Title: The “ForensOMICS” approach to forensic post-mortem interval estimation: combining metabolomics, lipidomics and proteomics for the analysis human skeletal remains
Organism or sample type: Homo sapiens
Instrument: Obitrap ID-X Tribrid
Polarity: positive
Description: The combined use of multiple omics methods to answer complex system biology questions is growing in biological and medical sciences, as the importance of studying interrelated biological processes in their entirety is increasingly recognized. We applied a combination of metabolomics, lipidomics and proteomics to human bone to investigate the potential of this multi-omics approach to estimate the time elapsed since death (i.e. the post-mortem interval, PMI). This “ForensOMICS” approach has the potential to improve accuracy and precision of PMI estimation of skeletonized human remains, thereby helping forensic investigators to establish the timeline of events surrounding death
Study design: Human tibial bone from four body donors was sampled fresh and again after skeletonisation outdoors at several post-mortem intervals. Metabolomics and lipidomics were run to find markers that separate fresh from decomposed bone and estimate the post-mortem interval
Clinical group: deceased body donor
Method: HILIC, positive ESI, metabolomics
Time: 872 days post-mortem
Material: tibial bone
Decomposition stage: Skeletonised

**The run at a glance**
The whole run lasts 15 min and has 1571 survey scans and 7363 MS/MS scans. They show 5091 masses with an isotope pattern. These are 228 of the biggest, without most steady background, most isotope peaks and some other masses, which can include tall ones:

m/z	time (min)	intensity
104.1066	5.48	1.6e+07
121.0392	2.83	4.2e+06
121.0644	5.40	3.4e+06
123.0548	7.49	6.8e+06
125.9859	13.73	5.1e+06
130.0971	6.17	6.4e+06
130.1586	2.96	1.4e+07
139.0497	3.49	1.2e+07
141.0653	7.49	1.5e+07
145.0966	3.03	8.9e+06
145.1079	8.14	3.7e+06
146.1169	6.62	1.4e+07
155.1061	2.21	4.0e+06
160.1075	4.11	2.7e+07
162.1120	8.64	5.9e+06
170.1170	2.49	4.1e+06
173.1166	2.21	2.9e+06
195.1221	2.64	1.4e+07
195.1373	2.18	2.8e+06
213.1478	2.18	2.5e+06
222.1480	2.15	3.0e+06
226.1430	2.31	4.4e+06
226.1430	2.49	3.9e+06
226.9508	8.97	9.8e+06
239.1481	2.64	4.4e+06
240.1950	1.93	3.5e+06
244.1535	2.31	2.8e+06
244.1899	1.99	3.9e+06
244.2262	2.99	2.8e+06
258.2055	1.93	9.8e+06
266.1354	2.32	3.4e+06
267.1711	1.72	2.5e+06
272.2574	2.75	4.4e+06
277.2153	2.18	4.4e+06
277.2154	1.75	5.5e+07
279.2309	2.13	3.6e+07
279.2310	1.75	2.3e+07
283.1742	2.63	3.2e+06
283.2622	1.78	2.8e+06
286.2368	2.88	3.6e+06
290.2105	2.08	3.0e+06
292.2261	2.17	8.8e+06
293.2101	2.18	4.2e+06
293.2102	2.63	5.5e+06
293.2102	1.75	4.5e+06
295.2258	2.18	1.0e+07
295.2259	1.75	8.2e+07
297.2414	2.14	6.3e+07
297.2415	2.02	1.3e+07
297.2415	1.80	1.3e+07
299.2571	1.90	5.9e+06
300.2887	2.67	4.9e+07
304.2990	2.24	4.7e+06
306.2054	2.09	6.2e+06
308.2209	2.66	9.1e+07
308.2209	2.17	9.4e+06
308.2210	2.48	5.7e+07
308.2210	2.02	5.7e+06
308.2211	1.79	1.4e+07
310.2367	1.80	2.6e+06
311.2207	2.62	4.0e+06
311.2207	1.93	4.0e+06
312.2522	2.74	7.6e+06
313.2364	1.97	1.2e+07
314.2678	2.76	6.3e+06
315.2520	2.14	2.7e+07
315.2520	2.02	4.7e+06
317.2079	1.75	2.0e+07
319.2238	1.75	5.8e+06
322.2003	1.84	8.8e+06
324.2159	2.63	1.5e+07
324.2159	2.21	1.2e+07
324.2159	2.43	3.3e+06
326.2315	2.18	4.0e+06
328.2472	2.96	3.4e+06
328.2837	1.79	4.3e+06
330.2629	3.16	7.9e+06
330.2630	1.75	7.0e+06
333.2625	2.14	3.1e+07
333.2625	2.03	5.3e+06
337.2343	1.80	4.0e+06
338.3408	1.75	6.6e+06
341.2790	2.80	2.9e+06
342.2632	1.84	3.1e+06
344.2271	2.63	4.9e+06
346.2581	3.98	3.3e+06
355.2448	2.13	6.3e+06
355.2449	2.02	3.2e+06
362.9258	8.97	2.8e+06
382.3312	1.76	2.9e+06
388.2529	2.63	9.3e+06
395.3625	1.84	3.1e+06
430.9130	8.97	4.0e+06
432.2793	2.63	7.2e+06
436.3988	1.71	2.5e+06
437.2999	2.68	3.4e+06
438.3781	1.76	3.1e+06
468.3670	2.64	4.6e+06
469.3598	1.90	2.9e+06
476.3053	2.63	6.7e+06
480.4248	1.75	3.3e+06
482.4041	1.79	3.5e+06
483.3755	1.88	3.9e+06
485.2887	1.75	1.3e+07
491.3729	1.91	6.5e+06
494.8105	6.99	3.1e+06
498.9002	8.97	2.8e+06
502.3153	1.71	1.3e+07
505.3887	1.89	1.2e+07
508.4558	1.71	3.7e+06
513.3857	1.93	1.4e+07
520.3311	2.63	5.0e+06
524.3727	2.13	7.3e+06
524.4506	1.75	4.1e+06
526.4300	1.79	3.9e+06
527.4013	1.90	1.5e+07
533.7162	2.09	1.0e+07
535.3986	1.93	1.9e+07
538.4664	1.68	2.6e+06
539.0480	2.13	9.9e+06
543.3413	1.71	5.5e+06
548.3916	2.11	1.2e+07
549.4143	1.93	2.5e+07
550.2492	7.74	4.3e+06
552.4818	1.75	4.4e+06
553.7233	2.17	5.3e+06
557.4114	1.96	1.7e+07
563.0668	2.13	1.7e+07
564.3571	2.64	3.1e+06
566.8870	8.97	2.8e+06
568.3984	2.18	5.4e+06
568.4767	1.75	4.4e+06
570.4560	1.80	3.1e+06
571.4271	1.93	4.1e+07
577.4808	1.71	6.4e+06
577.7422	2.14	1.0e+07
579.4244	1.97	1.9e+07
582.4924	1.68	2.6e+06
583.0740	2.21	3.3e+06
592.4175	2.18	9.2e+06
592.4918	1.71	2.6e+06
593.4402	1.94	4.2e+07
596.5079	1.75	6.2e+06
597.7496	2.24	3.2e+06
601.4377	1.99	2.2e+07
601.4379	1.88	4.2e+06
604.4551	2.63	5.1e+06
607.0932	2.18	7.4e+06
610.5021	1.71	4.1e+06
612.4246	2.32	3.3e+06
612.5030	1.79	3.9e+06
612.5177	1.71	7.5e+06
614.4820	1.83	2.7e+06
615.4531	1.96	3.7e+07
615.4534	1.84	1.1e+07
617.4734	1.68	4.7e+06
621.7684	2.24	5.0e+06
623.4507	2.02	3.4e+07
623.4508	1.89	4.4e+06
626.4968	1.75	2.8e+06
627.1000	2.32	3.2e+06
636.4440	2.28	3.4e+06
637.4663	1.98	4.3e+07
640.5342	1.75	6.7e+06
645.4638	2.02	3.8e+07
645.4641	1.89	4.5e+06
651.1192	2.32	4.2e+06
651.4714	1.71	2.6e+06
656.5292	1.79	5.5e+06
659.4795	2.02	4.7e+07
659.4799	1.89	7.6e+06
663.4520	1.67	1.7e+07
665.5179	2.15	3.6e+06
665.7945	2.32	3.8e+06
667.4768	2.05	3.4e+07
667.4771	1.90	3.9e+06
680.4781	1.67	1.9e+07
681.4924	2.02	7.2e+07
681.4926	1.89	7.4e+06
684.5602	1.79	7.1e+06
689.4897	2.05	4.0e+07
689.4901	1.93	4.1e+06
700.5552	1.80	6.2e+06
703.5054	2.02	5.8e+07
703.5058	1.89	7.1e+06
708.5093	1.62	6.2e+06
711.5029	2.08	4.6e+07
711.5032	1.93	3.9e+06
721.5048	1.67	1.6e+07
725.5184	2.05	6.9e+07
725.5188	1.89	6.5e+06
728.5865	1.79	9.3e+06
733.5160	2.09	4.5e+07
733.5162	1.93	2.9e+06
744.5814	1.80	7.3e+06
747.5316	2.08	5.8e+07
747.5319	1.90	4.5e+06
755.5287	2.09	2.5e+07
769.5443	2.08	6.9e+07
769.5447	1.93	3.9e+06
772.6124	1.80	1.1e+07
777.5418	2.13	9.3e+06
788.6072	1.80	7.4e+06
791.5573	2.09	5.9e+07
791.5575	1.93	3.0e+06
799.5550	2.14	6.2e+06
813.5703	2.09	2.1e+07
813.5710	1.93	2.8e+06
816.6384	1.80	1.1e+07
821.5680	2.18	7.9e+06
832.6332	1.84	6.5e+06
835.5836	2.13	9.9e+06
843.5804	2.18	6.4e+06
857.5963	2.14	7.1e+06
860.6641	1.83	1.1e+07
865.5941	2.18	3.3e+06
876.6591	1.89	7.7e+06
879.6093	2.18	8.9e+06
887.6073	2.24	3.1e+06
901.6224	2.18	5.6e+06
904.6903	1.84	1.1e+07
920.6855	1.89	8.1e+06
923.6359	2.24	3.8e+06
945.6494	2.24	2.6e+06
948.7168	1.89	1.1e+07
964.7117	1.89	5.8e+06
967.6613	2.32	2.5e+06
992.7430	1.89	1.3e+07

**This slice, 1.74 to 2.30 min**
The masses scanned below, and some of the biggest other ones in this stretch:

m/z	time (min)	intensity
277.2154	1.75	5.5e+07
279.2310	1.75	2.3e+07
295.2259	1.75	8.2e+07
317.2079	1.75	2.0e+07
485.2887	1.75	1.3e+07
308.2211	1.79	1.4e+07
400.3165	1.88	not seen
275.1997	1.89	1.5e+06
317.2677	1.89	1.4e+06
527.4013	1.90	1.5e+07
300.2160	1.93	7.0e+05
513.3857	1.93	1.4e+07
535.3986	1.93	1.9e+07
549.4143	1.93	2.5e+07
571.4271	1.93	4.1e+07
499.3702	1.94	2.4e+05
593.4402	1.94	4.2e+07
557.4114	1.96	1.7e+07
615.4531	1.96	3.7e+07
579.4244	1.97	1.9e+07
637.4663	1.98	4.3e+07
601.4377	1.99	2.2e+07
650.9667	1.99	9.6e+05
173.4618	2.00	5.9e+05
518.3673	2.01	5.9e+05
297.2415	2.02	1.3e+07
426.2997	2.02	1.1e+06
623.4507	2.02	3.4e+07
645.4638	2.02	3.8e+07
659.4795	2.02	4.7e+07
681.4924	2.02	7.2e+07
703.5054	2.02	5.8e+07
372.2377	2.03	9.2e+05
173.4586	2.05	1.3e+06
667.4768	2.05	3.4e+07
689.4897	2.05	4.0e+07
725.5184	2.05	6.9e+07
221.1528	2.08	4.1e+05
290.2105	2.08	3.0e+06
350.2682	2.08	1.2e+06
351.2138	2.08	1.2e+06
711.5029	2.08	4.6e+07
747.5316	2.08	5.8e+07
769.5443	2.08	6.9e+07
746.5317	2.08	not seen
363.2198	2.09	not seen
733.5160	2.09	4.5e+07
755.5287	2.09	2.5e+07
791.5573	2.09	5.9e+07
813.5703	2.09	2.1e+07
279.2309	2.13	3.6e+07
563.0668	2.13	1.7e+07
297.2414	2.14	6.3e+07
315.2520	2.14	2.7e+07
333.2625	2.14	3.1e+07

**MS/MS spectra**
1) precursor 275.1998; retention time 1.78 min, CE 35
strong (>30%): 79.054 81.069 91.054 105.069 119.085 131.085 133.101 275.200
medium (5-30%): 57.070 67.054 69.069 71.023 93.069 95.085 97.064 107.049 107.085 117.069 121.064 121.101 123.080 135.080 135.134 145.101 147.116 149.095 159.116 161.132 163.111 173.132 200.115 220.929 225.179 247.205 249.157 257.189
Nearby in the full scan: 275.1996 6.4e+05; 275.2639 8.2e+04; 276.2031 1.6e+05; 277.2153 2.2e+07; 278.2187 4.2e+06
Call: The ion is C18H27O2+. (p = 1.00). Class: Fatty Acyls.
Annotated peaks: 57.070 C4H9+; 67.054 C5H7+; 69.069 C5H9+; 79.054 C6H7+ loss of C12H20O2; 81.069 C6H9+ loss of C12H18O2; 91.054 C7H7+ loss of C11H20O2; 93.069 C7H9+ loss of C11H18O2; 95.085 C7H11+ loss of C11H16O2; 97.064 C6H9O+ loss of C12H18O; 105.069 C8H9+ loss of C10H18O2; 107.049 C7H7O+ loss of C11H20O; 107.085 C8H11+ loss of C10H16O2; 117.069 C9H9+ loss of C9H18O2; 119.085 C9H11+ loss of C9H16O2; 121.064 C8H9O+ loss of C10H18O; 121.101 C9H13+ loss of C9H14O2; 123.080 C8H11O+ loss of C10H16O; 131.085 C10H11+ loss of C8H16O2; 133.101 C10H13+ loss of C8H14O2; 135.080 C9H11O+ loss of C9H16O; 145.101 C11H13+ loss of C7H14O2; 147.116 C11H15+ loss of C7H12O2; 149.095 C10H13O+ loss of C8H14O; 159.116 C12H15+ loss of C6H12O2; 161.132 C12H17+ loss of C6H10O2; 163.111 C11H15O+ loss of C7H12O; 173.132 C13H17+ loss of C5H10O2; 247.205 C17H27O+ loss of CO; 257.189 C18H25O+ loss of H2O; 275.200 C18H27O2+ (precursor)

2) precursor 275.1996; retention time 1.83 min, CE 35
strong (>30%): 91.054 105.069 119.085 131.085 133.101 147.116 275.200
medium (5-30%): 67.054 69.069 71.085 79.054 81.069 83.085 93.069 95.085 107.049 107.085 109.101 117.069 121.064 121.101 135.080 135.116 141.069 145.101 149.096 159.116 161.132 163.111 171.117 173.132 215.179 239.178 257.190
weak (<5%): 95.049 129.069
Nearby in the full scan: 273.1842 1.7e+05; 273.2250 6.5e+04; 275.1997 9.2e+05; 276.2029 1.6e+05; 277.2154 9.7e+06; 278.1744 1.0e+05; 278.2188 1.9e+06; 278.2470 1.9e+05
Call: The ion is C18H27O2+. (p = 1.00). Class: Fatty Acyls. Possibly formed in the source.
Annotated peaks: 67.054 C5H7+; 69.069 C5H9+; 71.085 C5H11+; 79.054 C6H7+ loss of C12H20O2; 81.069 C6H9+ loss of C12H18O2; 83.085 C6H11+ loss of C12H16O2; 91.054 C7H7+ loss of C11H20O2; 93.069 C7H9+ loss of C11H18O2; 95.049 C6H7O+ loss of C12H20O; 95.085 C7H11+ loss of C11H16O2; 105.069 C8H9+ loss of C10H18O2; 107.049 C7H7O+ loss of C11H20O; 107.085 C8H11+ loss of C10H16O2; 109.101 C8H13+ loss of C10H14O2; 117.069 C9H9+ loss of C9H18O2; 119.085 C9H11+ loss of C9H16O2; 121.064 C8H9O+ loss of C10H18O; 121.101 C9H13+ loss of C9H14O2; 129.069 C10H9+ loss of C8H18O2; 131.085 C10H11+ loss of C8H16O2; 133.101 C10H13+ loss of C8H14O2; 135.080 C9H11O+ loss of C9H16O; 135.116 C10H15+ loss of C8H12O2; 141.069 C11H9+; 145.101 C11H13+ loss of C7H14O2; 147.116 C11H15+ loss of C7H12O2; 149.096 C10H13O+ loss of C8H14O; 159.116 C12H15+ loss of C6H12O2; 161.132 C12H17+ loss of C6H10O2; 163.111 C11H15O+ loss of C7H12O; 171.117 C13H15+ loss of C5H12O2; 173.132 C13H17+ loss of C5H10O2; 215.179 C16H23+ loss of C2H4O2; 239.178 C18H23+ loss of 2 H2O; 257.190 C18H25O+ loss of H2O; 275.200 C18H27O2+ (precursor)

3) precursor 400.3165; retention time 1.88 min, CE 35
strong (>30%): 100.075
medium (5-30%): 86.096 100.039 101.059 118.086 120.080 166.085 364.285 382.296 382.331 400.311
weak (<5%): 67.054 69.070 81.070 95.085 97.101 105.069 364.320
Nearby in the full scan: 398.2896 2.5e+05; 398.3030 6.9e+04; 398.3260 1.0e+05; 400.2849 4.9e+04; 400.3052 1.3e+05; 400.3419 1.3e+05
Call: Unknown.

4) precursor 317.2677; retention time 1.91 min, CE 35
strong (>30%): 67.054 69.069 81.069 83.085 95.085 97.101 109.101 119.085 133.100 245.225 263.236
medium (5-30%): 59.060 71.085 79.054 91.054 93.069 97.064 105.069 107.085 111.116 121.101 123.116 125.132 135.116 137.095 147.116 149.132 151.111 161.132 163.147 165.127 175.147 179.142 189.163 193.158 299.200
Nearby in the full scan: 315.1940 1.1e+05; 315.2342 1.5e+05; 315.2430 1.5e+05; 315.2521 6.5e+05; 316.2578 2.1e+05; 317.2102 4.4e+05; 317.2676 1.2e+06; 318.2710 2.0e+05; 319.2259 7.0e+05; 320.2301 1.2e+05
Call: Likely 9,10-Dihydroxystearic acid, CCCCCCCCC(O)C(O)CCCCCCCC(=O)O or a close isomer (C18H36O4, [M+H]+). (p = 0.83). Class: Fatty Acyls.
Annotated peaks: 67.054 C5H7+; 69.069 C5H9+; 71.085 C5H11+; 79.054 C6H7+; 81.069 C6H9+; 83.085 C6H11+; 91.054 C7H7+; 93.069 C7H9+; 95.085 C7H11+; 97.064 C6H9O+; 97.101 C7H13+; 105.069 C8H9+; 107.085 C8H11+; 109.101 C8H13+; 111.116 C8H15+; 119.085 C9H11+; 121.101 C9H13+; 123.116 C9H15+; 125.132 C9H17+ loss of C9H20O4; 133.100 C10H13+; 135.116 C10H15+; 137.095 C9H13O+; 147.116 C11H15+; 149.132 C11H17+; 151.111 C10H15O+; 161.132 C12H17+; 163.147 C12H19+; 165.127 C11H17O+; 245.225 C18H29+; 263.236 C18H31O+ loss of 3 H2O

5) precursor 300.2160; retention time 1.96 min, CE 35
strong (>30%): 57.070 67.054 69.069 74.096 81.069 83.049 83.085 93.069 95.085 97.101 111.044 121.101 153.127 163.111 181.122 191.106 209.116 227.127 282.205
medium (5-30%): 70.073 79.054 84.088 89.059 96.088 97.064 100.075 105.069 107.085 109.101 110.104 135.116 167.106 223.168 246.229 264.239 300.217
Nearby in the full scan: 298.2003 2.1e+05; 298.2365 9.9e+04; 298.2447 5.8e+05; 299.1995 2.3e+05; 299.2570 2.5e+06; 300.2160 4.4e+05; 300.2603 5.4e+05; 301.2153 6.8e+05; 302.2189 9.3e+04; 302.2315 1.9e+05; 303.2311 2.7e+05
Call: C16H30NO4+; most likely C16H29NO4 as [M+H]+. No structure assigned. (p = 0.72) The spectrum may be mixed.
Annotated peaks: 57.070 C4H9+; 67.054 C5H7+; 69.069 C5H9+; 74.096 C4H12N+; 79.054 C6H7+; 81.069 C6H9+; 83.049 C5H7O+; 83.085 C6H11+; 93.069 C7H9+; 95.085 C7H11+; 97.064 C6H9O+; 97.101 C7H13+; 100.075 C5H10NO+; 105.069 C8H9+; 107.085 C8H11+ loss of C8H19NO4; 109.101 C8H13+ loss of C8H17NO4; 111.044 C6H7O2+ loss of C10H23NO2; 121.101 C9H13+ loss of C7H17NO4; 135.116 C10H15+ loss of C6H15NO4; 153.127 C10H17O+ loss of C6H13NO3; 163.111 C11H15O+; 167.106 C10H15O2+ loss of C6H15NO2; 181.122 C11H17O2+ loss of C5H13NO2; 223.168 C14H23O2+ loss of C2H7NO2; 227.127 C12H19O4+ loss of C4H11N; 282.205 C16H28NO3+ loss of H2O; 300.217 C16H30NO4+ (precursor)

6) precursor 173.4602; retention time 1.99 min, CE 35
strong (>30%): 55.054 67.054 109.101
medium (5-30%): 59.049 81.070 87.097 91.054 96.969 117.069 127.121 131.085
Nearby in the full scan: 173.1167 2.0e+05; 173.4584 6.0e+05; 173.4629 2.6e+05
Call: No confident match or formula.

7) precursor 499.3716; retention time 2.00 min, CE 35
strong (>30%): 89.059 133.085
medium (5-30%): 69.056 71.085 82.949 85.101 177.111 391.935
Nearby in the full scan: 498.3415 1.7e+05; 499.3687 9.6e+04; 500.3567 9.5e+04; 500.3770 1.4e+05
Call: No confident match or formula.

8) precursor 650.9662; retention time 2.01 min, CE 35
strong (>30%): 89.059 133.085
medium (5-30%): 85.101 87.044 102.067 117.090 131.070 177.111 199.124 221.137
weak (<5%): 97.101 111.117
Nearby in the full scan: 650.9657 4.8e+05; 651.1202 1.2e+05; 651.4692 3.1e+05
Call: No annotation.

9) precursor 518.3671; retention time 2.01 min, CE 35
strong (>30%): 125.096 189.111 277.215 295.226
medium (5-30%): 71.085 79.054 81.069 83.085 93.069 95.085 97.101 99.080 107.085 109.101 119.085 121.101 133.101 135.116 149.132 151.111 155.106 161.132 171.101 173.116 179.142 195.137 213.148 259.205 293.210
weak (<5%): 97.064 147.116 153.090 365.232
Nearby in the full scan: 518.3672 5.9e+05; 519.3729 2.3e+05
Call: Candidate ion formulas, none certain: C27H52NO8+ 0.90. If C27H52NO8+: assigned product ions: 295.226 C18H31O3+, 277.215 C18H29O2+, 259.205 C18H27O+, 213.148 C12H21O3+, 195.137 C12H19O2+, 189.111 C9H17O4+, 179.142 C12H19O+, 173.116 C9H17O3+, 171.101 C9H15O3+, 161.132 C12H17+, 155.106 C9H15O2+, 153.090 C9H13O2+, 151.111 C10H15O+, 149.132 C11H17+, 147.116 C11H15+, 135.116 C10H15+, 133.101 C10H13+, 125.096 C8H13O+, 121.101 C9H13+, 119.085 C9H11+, 109.101 C8H13+, 107.085 C8H11+, 99.080 C6H11O+, 97.101 C7H13+, 97.064 C6H9O+, 95.085 C7H11+, 93.069 C7H9+, 83.085 C6H11+, 81.069 C6H9+, 79.054 C6H7+, 71.085 C5H11+.

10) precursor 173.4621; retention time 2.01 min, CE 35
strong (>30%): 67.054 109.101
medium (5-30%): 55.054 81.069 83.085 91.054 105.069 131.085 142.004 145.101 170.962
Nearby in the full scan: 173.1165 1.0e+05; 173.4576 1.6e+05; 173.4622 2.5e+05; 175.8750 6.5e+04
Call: No annotation. The spectrum may be mixed.

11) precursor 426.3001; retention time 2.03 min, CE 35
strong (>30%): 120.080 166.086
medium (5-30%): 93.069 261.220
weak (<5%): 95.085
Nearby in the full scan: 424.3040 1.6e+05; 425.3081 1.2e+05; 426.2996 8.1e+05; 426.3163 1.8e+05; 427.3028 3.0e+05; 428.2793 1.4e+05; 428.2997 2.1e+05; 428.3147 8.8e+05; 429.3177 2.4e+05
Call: [M+H]+ of FA 18:3 amide of phenylalanine, C27H39NO3; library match, given at the level the spectrum supports. The chain is known only by its carbons and double bonds. Class: N-acyl amide.
Annotated peaks: 93.069 C7H9+; 95.085 C7H11+; 120.080 C8H10N+; 166.086 C9H12NO2+; 261.220 C18H29O+ loss of C9H11NO2

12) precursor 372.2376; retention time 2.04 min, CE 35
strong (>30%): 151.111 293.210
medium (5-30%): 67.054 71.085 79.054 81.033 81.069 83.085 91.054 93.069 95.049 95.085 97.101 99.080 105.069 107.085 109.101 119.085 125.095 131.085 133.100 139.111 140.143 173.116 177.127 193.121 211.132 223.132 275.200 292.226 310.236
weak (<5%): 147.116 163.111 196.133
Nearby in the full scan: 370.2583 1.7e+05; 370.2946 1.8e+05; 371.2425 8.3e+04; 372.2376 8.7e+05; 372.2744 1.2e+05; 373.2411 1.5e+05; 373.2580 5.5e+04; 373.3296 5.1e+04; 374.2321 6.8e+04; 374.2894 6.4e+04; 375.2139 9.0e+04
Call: Candidate ion formulas, none certain: C19H34NO6+ 0.76. If C19H34NO6+: assigned product ions: 310.236 C18H32NO3+, 293.210 C18H29O3+, 292.226 C18H30NO2+, 275.200 C18H27O2+, 223.132 C13H19O3+, 211.132 C12H19O3+, 196.133 C11H18NO2+, 193.121 C12H17O2+, 177.127 C12H17O+, 173.116 C9H17O3+, 163.111 C11H15O+, 151.111 C10H15O+, 147.116 C11H15+, 140.143 C9H18N+, 139.111 C9H15O+, 133.100 C10H13+, 131.085 C10H11+, 125.095 C8H13O+, 119.085 C9H11+, 109.101 C8H13+, 107.085 C8H11+, 105.069 C8H9+, 99.080 C6H11O+, 97.101 C7H13+, 95.085 C7H11+, 95.049 C6H7O+, 93.069 C7H9+, 91.054 C7H7+, 83.085 C6H11+, 81.069 C6H9+, 81.033 C5H5O+, 79.054 C6H7+, 71.085 C5H11+, 67.054 C5H7+.

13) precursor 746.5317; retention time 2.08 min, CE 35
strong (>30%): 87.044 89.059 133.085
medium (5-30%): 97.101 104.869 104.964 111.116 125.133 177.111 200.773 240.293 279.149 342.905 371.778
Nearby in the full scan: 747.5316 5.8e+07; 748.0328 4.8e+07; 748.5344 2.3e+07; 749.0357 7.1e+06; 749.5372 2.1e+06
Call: Candidate ion formulas, none certain: C40H77NO9P+ 0.43.

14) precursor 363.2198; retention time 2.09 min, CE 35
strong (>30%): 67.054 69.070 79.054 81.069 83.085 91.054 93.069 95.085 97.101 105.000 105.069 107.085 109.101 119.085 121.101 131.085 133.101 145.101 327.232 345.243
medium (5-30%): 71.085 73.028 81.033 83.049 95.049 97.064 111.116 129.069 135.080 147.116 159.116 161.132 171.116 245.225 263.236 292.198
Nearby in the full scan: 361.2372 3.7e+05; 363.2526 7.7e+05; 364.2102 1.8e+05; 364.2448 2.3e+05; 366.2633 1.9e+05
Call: Tentative composition C18H35O5S+. This scan alone may not settle the call. (p = 0.73).
Ranked candidates for C18H34O5S [M+H]+: CCCCCCCCCCCCOC(=O)CCS(=O)CCC(=O)O (in silico) (0.11); none of these (0.89)
Annotated peaks: 67.054 C5H7+; 69.070 C5H9+; 71.085 C5H11+; 73.028 C3H5O2+; 79.054 C6H7+; 81.033 C5H5O+; 81.069 C6H9+; 83.049 C5H7O+; 83.085 C6H11+; 91.054 C7H7+; 93.069 C7H9+; 95.049 C6H7O+; 95.085 C7H11+; 97.064 C6H9O+; 97.101 C7H13+; 105.000 C3H5O2S+; 105.069 C8H9+; 107.085 C8H11+; 109.101 C8H13+; 111.116 C8H15+; 119.085 C9H11+; 121.101 C9H13+; 129.069 C10H9+; 131.085 C10H11+; 133.101 C10H13+; 135.080 C9H11O+; 145.101 C11H13+; 147.116 C11H15+; 159.116 C12H15+; 161.132 C12H17+; 171.116 C13H15+; 263.236 C18H31O+

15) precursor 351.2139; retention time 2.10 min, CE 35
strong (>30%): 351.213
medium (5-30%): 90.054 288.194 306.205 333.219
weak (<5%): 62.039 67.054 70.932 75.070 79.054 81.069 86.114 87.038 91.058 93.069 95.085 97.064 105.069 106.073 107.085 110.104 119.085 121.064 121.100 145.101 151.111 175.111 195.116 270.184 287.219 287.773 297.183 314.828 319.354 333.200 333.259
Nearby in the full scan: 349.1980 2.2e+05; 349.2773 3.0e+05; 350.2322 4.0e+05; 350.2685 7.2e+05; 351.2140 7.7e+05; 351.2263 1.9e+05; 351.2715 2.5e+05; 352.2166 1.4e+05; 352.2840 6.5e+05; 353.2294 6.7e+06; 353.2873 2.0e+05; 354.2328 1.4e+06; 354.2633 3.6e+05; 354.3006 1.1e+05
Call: Unknown.

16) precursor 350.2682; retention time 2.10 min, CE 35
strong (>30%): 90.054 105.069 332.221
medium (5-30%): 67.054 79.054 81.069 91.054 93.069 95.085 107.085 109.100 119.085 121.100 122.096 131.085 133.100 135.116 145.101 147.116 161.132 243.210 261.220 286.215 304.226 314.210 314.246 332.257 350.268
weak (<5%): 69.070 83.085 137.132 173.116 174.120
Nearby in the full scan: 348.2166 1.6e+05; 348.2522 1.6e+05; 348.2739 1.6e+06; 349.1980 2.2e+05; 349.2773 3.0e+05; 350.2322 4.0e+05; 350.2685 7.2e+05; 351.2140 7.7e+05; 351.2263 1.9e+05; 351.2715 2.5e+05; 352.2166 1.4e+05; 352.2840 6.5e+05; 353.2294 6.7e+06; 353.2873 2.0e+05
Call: A weak lead: FA 18:3 amide of alanine, C21H35NO3, [M+H]+. (p = 0.69).
Annotated peaks: 67.054 C5H7+; 69.070 C5H9+; 79.054 C6H7+; 81.069 C6H9+; 83.085 C6H11+; 90.054 C3H8NO2+; 91.054 C7H7+; 93.069 C7H9+; 95.085 C7H11+; 105.069 C8H9+; 107.085 C8H11+; 109.100 C8H13+; 119.085 C9H11+; 121.100 C9H13+; 122.096 C8H12N+; 131.085 C10H11+; 133.100 C10H13+; 135.116 C10H15+; 137.132 C10H17+; 145.101 C11H13+; 147.116 C11H15+; 161.132 C12H17+ loss of C9H19NO3; 173.116 C9H17O3+ loss of C12H19N; 243.210 C18H27+ loss of C3H9NO3; 261.220 C18H29O+ loss of C3H7NO2; 286.215 C19H28NO+; 304.226 C19H30NO2+ loss of C2H6O; 314.246 C21H32NO+ loss of 2 H2O; 332.257 C21H34NO2+ loss of H2O; 350.268 C21H36NO3+ (precursor)

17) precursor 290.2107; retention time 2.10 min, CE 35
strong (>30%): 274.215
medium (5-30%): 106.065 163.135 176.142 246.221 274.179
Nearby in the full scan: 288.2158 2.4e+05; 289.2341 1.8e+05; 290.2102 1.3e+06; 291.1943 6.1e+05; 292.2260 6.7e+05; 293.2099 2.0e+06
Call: The ion is C18H28NO2+.

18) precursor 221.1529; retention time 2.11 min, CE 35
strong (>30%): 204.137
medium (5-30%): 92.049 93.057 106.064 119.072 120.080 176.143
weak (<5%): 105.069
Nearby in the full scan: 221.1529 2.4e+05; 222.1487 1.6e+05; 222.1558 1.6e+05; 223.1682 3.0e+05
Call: No confident match or formula.

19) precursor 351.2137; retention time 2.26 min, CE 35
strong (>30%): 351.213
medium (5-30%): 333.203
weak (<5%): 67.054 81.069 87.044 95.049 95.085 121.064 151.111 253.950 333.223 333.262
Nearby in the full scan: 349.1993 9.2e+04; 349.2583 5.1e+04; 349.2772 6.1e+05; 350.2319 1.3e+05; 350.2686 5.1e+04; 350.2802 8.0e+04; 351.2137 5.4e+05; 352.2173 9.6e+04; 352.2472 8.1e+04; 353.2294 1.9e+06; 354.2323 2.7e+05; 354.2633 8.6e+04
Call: Precursor loses H2O to 333.203.

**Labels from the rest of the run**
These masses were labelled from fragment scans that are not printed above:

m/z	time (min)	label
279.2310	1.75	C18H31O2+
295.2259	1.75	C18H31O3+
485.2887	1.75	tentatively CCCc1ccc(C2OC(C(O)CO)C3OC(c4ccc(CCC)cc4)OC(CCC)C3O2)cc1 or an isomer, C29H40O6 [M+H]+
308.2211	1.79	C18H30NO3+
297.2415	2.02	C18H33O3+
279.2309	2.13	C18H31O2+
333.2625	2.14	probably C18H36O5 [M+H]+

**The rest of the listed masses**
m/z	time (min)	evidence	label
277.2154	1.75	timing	probably [M+H-H2O]+ of the molecule that gives 295.2259 (C18H30O3)
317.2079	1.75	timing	probably [M+Na]+ of the molecule that gives 295.2259 (C18H30O3)
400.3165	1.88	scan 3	no label
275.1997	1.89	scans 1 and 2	C18H27O2+
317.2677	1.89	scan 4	likely 9,10-Dihydroxystearic acid or an isomer, C18H36O4 [M+H]+
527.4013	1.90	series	probably a PEG-type polymer or detergent, one of a series with steps of C2H4O
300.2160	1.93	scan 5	probably C16H29NO4 [M+H]+ (the spectrum may be mixed)
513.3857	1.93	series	probably a PEG-type polymer or detergent, one of a series with steps of C2H4O
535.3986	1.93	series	probably a PEG-type polymer or detergent, one of a series with steps of C2H4O
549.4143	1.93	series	probably a PEG-type polymer or detergent, one of a series with steps of C2H4O
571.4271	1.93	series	probably a PEG-type polymer or detergent, one of a series with steps of C2H4O
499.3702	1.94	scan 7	no label
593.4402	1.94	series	probably a PEG-type polymer or detergent, one of a series with steps of C2H4O
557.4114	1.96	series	probably a PEG-type polymer or detergent, one of a series with steps of C2H4O
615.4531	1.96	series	probably a PEG-type polymer or detergent, one of a series with steps of C2H4O
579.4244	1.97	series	probably a PEG-type polymer or detergent, one of a series with steps of C2H4O
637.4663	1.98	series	probably a PEG-type polymer or detergent, one of a series with steps of C2H4O
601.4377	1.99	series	probably a PEG-type polymer or detergent, one of a series with steps of C2H4O
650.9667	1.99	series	probably a PEG-type polymer or detergent, one of a series with steps of C2H4O
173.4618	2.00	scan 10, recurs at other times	no label (perhaps background, or a peak's tail)
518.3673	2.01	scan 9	no label
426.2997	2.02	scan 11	putatively FA 18:3 amide of phenylalanine, C27H39NO3 [M+H]+
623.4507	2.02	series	probably a PEG-type polymer or detergent, one of a series with steps of C2H4O
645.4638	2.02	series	probably a PEG-type polymer or detergent, one of a series with steps of C2H4O
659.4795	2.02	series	probably a PEG-type polymer or detergent, one of a series with steps of C2H4O
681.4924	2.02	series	probably a PEG-type polymer or detergent, one of a series with steps of C2H4O
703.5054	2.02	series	probably a PEG-type polymer or detergent, one of a series with steps of C2H4O
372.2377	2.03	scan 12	no label
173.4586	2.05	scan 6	no label
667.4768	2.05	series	probably a PEG-type polymer or detergent, one of a series with steps of C2H4O
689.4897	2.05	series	probably a PEG-type polymer or detergent, one of a series with steps of C2H4O
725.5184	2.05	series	probably a PEG-type polymer or detergent, one of a series with steps of C2H4O
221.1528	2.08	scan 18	no label
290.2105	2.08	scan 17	probably C18H28NO2+
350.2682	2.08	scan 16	tentatively FA 18:3 amide of alanine, C21H35NO3 [M+H]+
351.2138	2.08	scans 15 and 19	no label
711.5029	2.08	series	probably a PEG-type polymer or detergent, one of a series with steps of C2H4O
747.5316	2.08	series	probably a PEG-type polymer or detergent, one of a series with steps of C2H4O
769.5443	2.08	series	probably a PEG-type polymer or detergent, one of a series with steps of C2H4O
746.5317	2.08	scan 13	no label
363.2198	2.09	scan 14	tentatively C18H35O5S+ (not in the survey scan, so doubtful)
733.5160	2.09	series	probably a PEG-type polymer or detergent, one of a series with steps of C2H4O
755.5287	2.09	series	probably a PEG-type polymer or detergent, one of a series with steps of C2H4O
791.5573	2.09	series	probably a PEG-type polymer or detergent, one of a series with steps of C2H4O
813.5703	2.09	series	probably a PEG-type polymer or detergent, one of a series with steps of C2H4O
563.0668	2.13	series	probably a PEG-type polymer or detergent, one of a series with steps of C2H4O
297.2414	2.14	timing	probably [M+H-2H2O]+ of the molecule that gives 333.2625 (C18H36O5)
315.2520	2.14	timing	probably [M+H-H2O]+ of the molecule that gives 333.2625 (C18H36O5)

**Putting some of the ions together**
- At 1.75 min, 3 masses probably come from one molecule, C18H30O3: 295.2259 [M+H]+, 317.2079 [M+Na]+ and 277.2154 [M+H-H2O]+.
- At 2.14 min, 3 masses probably come from one molecule, C18H36O5: 333.2625 [M+H]+, 315.2520 [M+H-H2O]+ and 297.2414 [M+H-2H2O]+.